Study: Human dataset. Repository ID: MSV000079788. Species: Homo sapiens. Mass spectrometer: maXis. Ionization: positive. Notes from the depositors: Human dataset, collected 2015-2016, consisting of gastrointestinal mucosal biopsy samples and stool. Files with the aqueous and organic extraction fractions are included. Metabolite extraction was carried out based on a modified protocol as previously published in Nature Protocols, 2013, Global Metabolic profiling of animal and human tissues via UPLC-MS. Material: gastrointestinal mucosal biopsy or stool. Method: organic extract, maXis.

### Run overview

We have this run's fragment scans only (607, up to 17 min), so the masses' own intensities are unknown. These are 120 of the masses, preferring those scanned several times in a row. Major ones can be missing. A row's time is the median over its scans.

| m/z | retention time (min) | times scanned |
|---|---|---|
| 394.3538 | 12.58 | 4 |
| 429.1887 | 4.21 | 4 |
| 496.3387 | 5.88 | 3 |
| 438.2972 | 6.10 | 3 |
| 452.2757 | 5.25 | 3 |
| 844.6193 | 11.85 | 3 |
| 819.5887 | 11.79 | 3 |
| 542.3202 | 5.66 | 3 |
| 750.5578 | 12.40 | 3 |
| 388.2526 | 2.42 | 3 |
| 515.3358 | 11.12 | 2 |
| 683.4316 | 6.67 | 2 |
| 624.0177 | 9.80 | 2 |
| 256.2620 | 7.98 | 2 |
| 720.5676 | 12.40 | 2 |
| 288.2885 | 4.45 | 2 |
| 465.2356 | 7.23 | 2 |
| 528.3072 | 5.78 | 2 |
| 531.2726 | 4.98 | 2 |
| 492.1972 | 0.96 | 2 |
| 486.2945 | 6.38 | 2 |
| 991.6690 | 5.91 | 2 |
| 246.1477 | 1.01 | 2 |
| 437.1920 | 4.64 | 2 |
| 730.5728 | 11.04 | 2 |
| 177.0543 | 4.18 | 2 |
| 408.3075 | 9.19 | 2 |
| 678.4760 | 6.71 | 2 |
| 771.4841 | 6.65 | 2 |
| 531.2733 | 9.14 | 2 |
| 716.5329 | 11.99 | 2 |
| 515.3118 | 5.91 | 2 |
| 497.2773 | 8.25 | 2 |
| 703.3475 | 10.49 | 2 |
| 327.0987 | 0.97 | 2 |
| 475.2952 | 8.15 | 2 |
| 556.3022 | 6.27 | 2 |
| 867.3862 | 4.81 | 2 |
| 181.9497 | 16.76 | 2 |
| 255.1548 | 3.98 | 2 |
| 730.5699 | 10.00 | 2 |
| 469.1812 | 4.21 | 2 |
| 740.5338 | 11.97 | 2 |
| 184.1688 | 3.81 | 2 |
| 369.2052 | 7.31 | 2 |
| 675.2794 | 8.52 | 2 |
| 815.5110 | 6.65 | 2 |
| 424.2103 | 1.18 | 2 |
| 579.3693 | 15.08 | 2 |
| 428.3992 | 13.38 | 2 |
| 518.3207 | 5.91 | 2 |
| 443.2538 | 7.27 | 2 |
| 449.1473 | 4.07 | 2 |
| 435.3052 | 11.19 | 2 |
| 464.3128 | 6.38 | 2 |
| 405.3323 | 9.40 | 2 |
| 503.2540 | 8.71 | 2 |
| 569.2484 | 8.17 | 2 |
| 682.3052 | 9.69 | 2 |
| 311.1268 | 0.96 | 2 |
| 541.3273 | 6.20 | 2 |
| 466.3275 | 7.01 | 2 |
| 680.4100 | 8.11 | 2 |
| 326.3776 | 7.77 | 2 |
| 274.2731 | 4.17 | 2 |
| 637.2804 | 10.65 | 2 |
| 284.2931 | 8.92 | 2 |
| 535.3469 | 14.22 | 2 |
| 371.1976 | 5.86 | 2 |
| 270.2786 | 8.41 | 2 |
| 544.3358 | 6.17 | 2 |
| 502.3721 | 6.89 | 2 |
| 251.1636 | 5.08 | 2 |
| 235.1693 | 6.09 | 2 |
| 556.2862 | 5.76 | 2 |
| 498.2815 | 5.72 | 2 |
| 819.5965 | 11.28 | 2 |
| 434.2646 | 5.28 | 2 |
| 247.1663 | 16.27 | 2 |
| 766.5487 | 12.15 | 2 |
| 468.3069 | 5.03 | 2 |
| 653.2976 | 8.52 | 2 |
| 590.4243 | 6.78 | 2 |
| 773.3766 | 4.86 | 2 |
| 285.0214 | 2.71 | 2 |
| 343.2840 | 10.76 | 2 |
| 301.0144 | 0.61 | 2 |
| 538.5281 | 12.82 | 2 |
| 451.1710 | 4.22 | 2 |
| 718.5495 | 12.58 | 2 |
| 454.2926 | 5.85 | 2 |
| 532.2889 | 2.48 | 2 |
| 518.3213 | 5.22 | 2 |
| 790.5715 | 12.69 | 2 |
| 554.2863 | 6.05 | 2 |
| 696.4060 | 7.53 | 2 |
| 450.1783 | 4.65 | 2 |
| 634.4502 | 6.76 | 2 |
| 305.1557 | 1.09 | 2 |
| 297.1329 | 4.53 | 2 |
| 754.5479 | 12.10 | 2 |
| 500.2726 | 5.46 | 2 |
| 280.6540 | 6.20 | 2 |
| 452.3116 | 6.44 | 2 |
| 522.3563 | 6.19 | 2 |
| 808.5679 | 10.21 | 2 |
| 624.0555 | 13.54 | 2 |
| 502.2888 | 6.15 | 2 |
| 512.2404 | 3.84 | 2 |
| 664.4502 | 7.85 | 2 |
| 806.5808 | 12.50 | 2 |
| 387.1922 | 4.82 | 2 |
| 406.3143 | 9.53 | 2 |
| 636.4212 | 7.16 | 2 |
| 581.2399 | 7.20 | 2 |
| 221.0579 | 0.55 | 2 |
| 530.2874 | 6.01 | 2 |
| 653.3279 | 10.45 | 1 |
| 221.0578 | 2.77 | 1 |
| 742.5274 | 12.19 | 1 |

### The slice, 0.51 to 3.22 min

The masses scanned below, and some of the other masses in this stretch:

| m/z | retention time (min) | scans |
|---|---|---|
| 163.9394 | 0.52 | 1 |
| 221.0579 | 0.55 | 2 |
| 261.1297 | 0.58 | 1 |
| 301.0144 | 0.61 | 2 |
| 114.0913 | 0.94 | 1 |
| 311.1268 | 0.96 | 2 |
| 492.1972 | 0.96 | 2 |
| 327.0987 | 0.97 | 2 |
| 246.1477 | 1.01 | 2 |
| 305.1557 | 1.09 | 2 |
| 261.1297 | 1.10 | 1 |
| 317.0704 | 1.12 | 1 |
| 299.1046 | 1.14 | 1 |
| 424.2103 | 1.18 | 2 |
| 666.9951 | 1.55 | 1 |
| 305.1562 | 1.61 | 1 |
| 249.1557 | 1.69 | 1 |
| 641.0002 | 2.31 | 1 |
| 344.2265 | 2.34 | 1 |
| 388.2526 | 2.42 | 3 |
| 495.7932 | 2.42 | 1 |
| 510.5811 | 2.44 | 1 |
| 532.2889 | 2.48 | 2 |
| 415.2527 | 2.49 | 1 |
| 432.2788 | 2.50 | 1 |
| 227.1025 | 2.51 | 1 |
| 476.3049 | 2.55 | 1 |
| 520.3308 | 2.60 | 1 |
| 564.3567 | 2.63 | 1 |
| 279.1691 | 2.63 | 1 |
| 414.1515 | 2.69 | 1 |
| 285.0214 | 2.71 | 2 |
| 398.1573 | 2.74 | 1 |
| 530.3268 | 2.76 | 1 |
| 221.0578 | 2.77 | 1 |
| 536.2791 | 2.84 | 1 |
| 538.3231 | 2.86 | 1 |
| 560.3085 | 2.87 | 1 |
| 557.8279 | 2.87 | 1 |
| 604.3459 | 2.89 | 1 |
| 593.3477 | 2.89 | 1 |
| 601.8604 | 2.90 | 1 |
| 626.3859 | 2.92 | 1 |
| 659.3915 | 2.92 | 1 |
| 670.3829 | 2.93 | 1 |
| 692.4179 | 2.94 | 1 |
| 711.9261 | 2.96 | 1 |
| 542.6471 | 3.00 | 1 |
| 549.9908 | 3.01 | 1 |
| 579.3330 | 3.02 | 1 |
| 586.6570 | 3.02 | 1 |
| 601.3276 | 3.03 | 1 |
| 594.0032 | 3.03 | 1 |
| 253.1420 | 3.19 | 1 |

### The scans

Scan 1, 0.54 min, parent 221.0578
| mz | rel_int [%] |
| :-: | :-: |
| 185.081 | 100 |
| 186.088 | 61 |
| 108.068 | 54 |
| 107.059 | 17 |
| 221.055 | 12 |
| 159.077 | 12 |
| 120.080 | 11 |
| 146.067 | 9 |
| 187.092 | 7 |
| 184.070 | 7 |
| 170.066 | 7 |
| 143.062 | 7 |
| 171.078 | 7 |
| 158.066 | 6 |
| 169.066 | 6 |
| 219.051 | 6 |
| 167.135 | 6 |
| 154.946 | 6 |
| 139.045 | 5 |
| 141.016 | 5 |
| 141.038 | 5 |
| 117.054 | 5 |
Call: C10H10ClN4+; most likely C10H9ClN4 as [M+H]+. No structure assigned. A better scan would help confirm this. Confidence 0.86.
Peak formulas, by exact mass: m/z 107.059 C6H7N2+; m/z 120.080 C8H10N+; m/z 185.081 C10H9N4+ (loss of HCl)

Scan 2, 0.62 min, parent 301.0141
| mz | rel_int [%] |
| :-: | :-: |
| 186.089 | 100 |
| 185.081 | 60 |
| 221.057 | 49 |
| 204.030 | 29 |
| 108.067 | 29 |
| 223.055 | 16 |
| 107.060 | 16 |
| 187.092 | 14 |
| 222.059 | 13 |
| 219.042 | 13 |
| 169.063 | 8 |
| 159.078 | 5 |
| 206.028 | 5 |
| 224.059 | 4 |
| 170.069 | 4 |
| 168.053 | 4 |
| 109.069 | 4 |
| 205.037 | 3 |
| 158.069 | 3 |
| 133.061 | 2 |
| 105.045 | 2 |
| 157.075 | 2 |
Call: Mass differences fit SO3 to 221.057. Ranked ion formulas (unconfirmed): C10H10ClN4O3S+ 0.11.

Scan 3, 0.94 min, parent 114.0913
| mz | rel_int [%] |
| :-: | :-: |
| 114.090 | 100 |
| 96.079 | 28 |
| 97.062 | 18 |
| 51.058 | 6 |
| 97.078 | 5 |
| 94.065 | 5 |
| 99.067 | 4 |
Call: The ion is C6H12NO+. A better scan would help confirm this.

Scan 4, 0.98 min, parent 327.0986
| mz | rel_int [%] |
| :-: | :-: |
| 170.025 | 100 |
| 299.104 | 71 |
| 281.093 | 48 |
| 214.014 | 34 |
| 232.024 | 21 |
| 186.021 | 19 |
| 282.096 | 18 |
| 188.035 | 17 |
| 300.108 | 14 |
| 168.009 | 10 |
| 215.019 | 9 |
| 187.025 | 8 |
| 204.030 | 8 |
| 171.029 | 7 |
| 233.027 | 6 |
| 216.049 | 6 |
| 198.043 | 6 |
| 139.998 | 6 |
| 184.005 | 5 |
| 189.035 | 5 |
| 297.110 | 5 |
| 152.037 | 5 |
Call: Mass differences fit CO to 299.104, CH2O2 to 281.093.

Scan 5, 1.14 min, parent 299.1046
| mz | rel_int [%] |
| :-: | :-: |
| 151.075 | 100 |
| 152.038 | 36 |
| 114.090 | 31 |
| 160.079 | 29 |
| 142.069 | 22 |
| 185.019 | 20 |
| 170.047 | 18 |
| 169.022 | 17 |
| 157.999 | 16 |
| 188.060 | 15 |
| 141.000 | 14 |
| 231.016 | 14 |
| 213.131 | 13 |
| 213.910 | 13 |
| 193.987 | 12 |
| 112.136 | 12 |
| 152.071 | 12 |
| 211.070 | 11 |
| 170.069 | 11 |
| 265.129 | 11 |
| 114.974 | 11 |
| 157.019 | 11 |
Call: Ranked ion formulas (unconfirmed): C13H19N2O4S+ 0.23.

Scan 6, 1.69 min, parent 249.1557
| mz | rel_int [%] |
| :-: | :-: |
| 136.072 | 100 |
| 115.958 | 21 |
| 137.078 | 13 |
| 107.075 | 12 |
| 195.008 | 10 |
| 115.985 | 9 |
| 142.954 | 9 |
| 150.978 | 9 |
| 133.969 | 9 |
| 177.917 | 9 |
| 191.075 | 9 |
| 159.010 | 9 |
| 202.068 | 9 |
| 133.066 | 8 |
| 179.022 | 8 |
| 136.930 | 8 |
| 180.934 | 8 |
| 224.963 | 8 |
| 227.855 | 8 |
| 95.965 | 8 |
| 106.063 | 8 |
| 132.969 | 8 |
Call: Best ion formula, uncertain: C12H22N2NaO2+. Another ion of the same compound would help confirm this. Confidence 0.76.
Peak formulas, by exact mass: m/z 136.072 C6H11NNaO+

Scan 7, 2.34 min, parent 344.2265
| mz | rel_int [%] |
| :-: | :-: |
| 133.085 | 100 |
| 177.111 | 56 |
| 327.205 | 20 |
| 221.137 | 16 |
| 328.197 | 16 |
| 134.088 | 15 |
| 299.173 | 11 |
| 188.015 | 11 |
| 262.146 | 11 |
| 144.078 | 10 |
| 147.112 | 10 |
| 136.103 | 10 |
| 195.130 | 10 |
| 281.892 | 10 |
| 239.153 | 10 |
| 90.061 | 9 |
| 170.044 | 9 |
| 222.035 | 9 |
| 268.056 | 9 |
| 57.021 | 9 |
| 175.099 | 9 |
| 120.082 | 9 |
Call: Tentatively heptaethylene glycol, OCCOCCOCCOCCOCCOCCOCCO (C14H30O8, [M+NH4]+). Confidence 0.51.
Chance of each structure for C14H30O8 [M+NH4]+: heptaethylene glycol, OCCOCCOCCOCCOCCOCCOCCO, p=51%; none of these, p=49%
Peak formulas, by exact mass: m/z 133.085 C6H13O3+; m/z 177.111 C8H17O4+; m/z 328.197 C13H30NO8+ (loss of CH4)

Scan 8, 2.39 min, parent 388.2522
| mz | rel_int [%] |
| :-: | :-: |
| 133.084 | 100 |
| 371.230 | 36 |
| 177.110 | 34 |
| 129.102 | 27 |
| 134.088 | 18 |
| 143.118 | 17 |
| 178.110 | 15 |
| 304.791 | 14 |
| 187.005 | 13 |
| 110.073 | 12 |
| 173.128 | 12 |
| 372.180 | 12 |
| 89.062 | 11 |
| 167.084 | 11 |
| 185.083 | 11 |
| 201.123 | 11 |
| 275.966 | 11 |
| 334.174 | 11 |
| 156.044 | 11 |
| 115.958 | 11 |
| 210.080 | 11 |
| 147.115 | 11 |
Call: [M+NH4]+ of C16H34O9, probably Octaethylene glycol, OCCOCCOCCOCCOCCOCCOCCOCCO. Much of the strong signal is not assigned to this ion.

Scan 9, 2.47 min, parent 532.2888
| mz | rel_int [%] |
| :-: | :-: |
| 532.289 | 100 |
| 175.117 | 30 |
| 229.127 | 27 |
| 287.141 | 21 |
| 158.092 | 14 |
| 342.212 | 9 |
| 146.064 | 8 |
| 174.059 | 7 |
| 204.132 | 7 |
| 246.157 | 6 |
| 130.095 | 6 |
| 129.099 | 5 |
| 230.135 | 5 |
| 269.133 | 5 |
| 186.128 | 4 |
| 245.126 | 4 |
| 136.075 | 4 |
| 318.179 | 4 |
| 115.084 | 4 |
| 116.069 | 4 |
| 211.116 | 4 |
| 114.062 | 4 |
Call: Best ion formula, uncertain: C22H42N7O6S+. Confidence 0.66.
Peak formulas, by exact mass: m/z 136.075 C8H10NO+; m/z 146.064 C6H12NOS+; m/z 158.092 C6H12N3O2+; m/z 174.059 C7H12NO2S+; m/z 175.117 C6H15N4O2+; m/z 186.128 C13H16N+; m/z 229.127 C9H17N4O3+; m/z 230.135 C7H16N7O2+; m/z 245.126 C14H17N2O2+; m/z 318.179 C17H24N3O3+; m/z 342.212 C15H28N5O4+; m/z 532.289 precursor

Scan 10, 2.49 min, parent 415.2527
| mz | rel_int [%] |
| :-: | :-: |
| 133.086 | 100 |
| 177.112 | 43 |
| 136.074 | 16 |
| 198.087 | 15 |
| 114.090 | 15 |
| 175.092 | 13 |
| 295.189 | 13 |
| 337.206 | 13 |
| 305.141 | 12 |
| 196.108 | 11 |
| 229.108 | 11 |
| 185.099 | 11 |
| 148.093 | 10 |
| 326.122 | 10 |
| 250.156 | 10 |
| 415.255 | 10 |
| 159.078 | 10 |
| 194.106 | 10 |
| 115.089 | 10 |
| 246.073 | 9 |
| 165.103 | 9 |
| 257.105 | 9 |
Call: [M+H]+ of C18H38O10, probably Nonaethylene glycol, OCCOCCOCCOCCOCCOCCOCCOCCOCCO. A better scan would help confirm this. Confidence 0.76.
Chance of each structure for C18H38O10 [M+H]+: Nonaethylene glycol, OCCOCCOCCOCCOCCOCCOCCOCCOCCO, p=76%; COCOCOCCCOCOCCCOCOCCCOCCOCCO, p=3%; none of these, p=21%
Peak formulas, by exact mass: m/z 133.086 C6H13O3+ from *CCOCCOCCO; m/z 177.112 C8H17O4+ from *CCOCCOCCOCCO; m/z 295.189 C17H27O4+; m/z 415.255 precursor

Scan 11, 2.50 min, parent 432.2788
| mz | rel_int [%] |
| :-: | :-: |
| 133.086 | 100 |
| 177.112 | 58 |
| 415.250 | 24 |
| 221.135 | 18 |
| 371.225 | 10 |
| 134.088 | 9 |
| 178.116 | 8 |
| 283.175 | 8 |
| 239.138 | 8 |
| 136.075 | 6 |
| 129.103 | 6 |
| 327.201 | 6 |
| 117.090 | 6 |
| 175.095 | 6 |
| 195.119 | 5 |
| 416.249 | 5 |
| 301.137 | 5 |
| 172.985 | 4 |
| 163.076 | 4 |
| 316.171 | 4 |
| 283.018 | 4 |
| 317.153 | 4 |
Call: Appears at about the same time as scan 10, and together they fit one molecule, C18H38O10, as [M+H]+ there and [M+NH4]+ here. [M+NH4]+ of C18H38O10; probably Nonaethylene glycol, OCCOCCOCCOCCOCCOCCOCCOCCOCCO or a near isomer. Confidence 0.89. Class: Organooxygen compounds.
Chance of each structure for C18H38O10 [M+NH4]+: Nonaethylene glycol, OCCOCCOCCOCCOCCOCCOCCOCCOCCO, p=42%; none of these, p=58%
Peak formulas, by exact mass: m/z 117.090 C6H13O2+; m/z 133.086 C6H13O3+; m/z 175.095 C8H15O4+; m/z 177.112 C8H17O4+; m/z 283.175 C12H27O7+; m/z 316.171 C15H26NO6+; m/z 327.201 C14H31O8+; m/z 371.225 C16H35O9+ (loss of C2H7NO); m/z 415.250 C18H39O10+ (loss of NH3); m/z 416.249 C17H38NO10+ (loss of CH4)

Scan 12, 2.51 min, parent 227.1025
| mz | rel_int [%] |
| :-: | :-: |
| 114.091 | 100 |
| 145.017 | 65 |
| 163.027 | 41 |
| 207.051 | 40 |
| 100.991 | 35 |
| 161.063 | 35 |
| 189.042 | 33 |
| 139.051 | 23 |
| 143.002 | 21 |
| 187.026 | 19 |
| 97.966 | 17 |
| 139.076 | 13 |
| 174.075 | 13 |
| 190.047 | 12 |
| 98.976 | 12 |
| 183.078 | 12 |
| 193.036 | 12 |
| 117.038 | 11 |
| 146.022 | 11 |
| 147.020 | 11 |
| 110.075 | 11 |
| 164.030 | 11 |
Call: Best ion formula, uncertain: C10H15N2O4+. Much of the strong signal is not assigned to this ion.

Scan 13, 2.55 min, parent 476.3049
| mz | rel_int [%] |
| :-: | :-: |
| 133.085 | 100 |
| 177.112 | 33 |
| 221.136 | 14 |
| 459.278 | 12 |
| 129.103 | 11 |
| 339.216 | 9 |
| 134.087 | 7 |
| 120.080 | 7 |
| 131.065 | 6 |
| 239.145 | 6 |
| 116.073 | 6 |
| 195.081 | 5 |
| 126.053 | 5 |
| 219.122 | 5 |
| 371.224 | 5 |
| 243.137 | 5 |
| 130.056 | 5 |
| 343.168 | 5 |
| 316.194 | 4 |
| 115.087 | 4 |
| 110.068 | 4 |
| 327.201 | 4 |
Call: [M+NH4]+ of C20H42O11; probably decaethylene glycol, OCCOCCOCCOCCOCCOCCOCCOCCOCCOCCO or a near isomer. Confidence 0.87. Class: Organooxygen compounds.
Chance of each structure for C20H42O11 [M+NH4]+: decaethylene glycol, OCCOCCOCCOCCOCCOCCOCCOCCOCCOCCO, p=40%; none of these, p=60%
Peak formulas, by exact mass: m/z 133.085 C6H13O3+; m/z 177.112 C8H17O4+; m/z 195.081 C14H11O+; m/z 219.122 C10H19O5+; m/z 221.136 C10H21O5+; m/z 243.137 C16H19O2+; m/z 327.201 C14H31O8+; m/z 371.224 C16H35O9+; m/z 459.278 C20H43O11+ (loss of NH3)

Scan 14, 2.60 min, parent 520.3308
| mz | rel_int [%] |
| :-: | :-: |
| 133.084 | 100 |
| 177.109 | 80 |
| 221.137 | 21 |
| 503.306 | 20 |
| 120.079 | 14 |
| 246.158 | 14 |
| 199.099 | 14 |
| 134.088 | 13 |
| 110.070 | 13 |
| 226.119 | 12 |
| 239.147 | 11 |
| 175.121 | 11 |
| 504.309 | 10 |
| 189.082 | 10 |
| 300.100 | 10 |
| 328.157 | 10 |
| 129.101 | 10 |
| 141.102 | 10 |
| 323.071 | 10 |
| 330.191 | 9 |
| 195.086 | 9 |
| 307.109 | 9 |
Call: [M+NH4]+ of C22H46O12; a weak lead is undecaethylene glycol, OCCOCCOCCOCCOCCOCCOCCOCCOCCOCCOCCO or something close to it. A better scan would help confirm this. Confidence 0.69.
Chance of each structure for C22H46O12 [M+NH4]+: undecaethylene glycol, OCCOCCOCCOCCOCCOCCOCCOCCOCCOCCOCCO, p=28%; none of these, p=72%
Peak formulas, by exact mass: m/z 133.084 C6H13O3+; m/z 195.086 C7H15O6+; m/z 221.137 C10H21O5+; m/z 239.147 C10H23O6+; m/z 503.306 C22H47O12+ (loss of NH3)

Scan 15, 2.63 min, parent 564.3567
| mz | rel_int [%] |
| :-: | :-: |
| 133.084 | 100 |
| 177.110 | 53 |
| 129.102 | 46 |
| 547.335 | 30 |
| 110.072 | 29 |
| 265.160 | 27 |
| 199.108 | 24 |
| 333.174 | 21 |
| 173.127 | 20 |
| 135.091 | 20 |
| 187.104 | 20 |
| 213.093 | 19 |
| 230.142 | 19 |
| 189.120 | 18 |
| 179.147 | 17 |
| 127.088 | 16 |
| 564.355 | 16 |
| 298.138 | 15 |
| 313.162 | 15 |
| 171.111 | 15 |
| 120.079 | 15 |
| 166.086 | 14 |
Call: The ion is C24H54NO13+. A better scan would help confirm this.

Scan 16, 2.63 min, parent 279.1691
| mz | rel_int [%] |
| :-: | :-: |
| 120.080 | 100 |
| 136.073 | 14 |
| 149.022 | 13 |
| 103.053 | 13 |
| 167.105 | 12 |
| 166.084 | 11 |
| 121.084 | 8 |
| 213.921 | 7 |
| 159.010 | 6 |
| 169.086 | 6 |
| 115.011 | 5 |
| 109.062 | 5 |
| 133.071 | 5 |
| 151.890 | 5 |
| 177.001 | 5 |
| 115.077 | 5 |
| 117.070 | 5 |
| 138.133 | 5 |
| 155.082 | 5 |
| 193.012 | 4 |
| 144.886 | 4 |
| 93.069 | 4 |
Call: C15H23N2O3+; most likely C15H22N2O3 as [M+H]+. No structure assigned. Confidence 0.97. Class: Carboxylic acids and derivatives.
Peak formulas, by exact mass: m/z 93.069 C7H9+; m/z 103.053 C8H7+; m/z 117.070 C9H9+; m/z 120.080 C8H10N+; m/z 149.022 C8H5O3+; m/z 155.082 C7H11N2O2+; m/z 167.105 C10H15O2+; m/z 169.086 C9H13O3+

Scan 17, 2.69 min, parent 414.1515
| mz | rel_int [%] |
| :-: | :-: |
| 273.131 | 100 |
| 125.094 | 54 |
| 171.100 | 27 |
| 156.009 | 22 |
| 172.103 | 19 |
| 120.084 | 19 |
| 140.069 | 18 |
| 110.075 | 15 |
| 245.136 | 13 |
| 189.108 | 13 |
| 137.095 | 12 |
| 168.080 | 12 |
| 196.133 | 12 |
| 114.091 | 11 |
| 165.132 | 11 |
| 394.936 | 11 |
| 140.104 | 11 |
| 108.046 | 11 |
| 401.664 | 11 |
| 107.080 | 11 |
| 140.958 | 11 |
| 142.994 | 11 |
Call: Mass differences fit C2H8NO4P to 273.131. Fragments with one fitting formula: 107.080 C3H11N2O2+.

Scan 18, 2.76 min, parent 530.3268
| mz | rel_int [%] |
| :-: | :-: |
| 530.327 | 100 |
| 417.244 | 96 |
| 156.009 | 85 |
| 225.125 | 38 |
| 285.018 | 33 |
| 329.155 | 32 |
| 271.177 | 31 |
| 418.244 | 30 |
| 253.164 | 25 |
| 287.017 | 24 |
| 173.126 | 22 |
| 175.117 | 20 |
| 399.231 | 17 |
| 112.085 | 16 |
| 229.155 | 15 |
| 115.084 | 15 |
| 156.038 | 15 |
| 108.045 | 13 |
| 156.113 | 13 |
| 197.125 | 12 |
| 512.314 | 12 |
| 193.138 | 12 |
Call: Mass differences fit H2O to 512.314.

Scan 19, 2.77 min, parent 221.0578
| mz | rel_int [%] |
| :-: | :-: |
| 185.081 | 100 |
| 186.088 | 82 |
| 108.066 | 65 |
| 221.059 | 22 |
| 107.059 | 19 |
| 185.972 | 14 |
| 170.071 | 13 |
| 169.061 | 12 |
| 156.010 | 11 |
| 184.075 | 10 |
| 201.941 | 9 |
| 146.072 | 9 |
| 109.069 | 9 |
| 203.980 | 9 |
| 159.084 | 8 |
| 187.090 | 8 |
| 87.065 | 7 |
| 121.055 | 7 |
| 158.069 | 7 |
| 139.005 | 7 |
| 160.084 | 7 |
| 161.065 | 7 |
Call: Best ion formula, uncertain: C10H10ClN4+. Confidence 0.66.
Peak formulas, by exact mass: m/z 107.059 C6H7N2+; m/z 139.005 C6H4ClN2+ (loss of C4H6N2); m/z 170.071 C10H8N3+ (loss of H2ClN); m/z 185.081 C10H9N4+ (loss of HCl); m/z 221.059 precursor

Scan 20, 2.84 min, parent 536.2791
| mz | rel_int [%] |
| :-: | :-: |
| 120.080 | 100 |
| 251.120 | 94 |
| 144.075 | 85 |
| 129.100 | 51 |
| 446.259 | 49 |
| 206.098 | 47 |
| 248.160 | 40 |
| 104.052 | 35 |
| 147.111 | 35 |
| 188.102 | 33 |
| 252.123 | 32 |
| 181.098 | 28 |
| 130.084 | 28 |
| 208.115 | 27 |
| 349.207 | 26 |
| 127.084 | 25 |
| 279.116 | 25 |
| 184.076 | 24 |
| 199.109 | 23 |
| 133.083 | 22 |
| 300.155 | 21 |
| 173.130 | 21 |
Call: Fragments with one fitting formula: 147.111 C6H15N2O2+, 144.075 C5H10N3O2+, 120.080 C8H10N+.

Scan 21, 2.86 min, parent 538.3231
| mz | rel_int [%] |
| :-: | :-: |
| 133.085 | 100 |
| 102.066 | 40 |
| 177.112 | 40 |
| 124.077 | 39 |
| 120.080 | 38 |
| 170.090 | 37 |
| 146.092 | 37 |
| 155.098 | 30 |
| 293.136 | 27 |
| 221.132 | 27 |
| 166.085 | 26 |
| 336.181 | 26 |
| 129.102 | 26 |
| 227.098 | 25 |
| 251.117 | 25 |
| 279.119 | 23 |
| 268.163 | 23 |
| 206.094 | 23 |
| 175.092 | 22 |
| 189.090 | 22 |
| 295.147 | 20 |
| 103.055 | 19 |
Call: Fragments with one fitting formula: 129.102 C6H13N2O+.

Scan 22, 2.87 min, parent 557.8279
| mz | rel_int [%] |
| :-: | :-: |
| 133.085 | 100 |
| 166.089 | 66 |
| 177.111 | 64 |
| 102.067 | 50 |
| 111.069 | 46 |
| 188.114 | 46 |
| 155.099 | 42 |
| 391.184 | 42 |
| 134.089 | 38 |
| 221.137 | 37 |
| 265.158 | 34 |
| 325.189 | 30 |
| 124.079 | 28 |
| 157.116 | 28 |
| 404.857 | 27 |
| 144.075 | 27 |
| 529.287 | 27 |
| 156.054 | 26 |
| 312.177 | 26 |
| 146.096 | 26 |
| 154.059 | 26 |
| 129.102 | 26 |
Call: Fragments with one fitting formula: 146.096 C10H12N+, 144.075 C5H10N3O2+.

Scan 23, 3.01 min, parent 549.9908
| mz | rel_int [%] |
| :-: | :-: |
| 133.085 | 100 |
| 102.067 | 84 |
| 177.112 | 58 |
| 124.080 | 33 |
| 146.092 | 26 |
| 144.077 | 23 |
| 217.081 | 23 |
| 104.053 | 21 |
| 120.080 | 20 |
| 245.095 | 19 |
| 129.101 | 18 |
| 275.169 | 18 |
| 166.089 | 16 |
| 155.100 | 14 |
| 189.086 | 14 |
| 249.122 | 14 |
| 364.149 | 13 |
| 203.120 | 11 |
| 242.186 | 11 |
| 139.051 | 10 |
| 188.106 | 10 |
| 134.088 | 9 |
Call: Fragments with one fitting formula: 120.080 C8H10N+.

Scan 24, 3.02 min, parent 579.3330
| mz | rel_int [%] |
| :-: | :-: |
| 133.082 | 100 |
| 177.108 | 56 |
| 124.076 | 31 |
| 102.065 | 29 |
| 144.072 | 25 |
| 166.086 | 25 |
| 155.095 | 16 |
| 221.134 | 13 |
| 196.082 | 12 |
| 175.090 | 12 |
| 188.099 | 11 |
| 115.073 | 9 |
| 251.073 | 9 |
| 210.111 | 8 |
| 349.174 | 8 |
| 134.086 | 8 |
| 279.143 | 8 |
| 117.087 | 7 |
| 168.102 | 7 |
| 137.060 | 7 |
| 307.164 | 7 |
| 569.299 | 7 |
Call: Fragments with one fitting formula: 124.076 C7H10NO+, 102.065 C3H8N3O+.

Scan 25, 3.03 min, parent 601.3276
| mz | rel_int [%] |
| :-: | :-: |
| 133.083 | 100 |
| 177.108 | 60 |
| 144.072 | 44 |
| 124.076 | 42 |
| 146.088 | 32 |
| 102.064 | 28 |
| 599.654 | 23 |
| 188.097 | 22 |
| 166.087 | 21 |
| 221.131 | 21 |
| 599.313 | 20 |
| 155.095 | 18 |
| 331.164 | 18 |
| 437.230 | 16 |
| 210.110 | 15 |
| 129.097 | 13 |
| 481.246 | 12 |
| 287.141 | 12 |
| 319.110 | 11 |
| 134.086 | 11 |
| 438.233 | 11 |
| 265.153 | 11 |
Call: Fragments with one fitting formula: 124.076 C7H10NO+.

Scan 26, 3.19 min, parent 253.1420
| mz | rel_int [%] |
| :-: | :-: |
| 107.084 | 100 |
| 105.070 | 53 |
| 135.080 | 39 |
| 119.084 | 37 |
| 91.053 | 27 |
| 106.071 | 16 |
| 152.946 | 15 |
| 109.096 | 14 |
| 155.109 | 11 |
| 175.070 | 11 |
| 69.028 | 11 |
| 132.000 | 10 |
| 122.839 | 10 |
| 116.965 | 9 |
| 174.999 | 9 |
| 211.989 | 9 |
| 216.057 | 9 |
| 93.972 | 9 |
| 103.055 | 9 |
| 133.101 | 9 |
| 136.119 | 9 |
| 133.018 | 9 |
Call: Best ion formula, uncertain: C14H21O4+. Confidence 0.80.
Peak formulas, by exact mass: m/z 91.053 C7H7+; m/z 105.070 C8H9+; m/z 107.084 C8H11+; m/z 119.084 C9H11+; m/z 133.101 C10H13+; m/z 135.080 C9H11O+

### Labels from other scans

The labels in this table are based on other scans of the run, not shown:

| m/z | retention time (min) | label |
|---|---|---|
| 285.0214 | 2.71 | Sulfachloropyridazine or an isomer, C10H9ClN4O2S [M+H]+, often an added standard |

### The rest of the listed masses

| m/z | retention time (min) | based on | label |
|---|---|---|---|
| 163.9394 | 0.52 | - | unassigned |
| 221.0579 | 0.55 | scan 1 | probably C10H9ClN4 [M+H]+ |
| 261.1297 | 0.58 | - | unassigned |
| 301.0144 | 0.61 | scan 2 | unassigned |
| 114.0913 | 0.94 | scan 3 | probably C6H12NO+ |
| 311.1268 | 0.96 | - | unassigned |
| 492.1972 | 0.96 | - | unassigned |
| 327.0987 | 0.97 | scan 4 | unassigned |
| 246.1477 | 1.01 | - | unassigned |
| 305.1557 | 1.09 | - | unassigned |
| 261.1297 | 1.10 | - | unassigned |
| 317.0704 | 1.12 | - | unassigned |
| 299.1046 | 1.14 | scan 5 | unassigned |
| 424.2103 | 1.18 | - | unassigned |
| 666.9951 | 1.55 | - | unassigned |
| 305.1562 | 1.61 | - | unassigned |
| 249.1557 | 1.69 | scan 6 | tentatively C12H22N2NaO2+ |
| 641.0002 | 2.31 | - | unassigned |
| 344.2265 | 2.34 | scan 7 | tentatively heptaethylene glycol, C14H30O8 [M+NH4]+, usually a lab contaminant |
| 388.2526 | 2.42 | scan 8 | likely Octaethylene glycol, C16H34O9 [M+NH4]+ (the spectrum may be mixed), usually a lab contaminant |
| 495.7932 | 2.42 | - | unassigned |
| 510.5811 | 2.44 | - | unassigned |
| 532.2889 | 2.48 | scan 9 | tentatively C22H42N7O6S+ |
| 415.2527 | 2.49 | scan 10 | likely Nonaethylene glycol, C18H38O10 [M+H]+, usually a lab contaminant |
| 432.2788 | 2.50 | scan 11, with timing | probably [M+NH4]+ of the molecule that gives 415.2527 (likely Nonaethylene glycol), usually a lab contaminant |
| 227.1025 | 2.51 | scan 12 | tentatively C10H15N2O4+ (the spectrum may be mixed) |
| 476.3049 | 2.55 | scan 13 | likely decaethylene glycol or an isomer, C20H42O11 [M+NH4]+, usually a lab contaminant |
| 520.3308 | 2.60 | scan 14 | tentatively undecaethylene glycol or an isomer, C22H46O12 [M+NH4]+, usually a lab contaminant |
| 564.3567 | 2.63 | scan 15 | probably C24H54NO13+, in a PEG-type series, so probably a contaminant |
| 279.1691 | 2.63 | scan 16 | probably C15H22N2O3 [M+H]+ |
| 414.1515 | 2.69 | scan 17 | unassigned |
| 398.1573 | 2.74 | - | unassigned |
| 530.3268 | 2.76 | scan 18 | unassigned |
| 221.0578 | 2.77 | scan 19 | tentatively C10H10ClN4+ |
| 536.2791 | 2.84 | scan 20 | unassigned |
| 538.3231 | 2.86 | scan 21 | unassigned |
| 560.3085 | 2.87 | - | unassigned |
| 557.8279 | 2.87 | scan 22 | unassigned |
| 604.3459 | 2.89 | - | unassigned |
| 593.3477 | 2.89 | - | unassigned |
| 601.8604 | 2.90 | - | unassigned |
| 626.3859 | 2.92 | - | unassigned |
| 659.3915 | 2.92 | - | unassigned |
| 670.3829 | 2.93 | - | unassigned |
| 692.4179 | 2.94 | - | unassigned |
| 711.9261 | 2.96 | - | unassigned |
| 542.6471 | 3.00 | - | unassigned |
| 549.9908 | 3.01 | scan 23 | unassigned |
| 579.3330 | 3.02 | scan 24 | unassigned |
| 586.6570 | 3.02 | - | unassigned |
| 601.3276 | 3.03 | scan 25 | unassigned |
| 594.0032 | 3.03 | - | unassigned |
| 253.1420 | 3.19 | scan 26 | tentatively C14H21O4+ |

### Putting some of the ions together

- At 2.49 min, 2 masses probably come from one molecule, likely Nonaethylene glycol (C18H38O10), usually a lab contaminant: 415.2527 [M+H]+ and 432.2788 [M+NH4]+.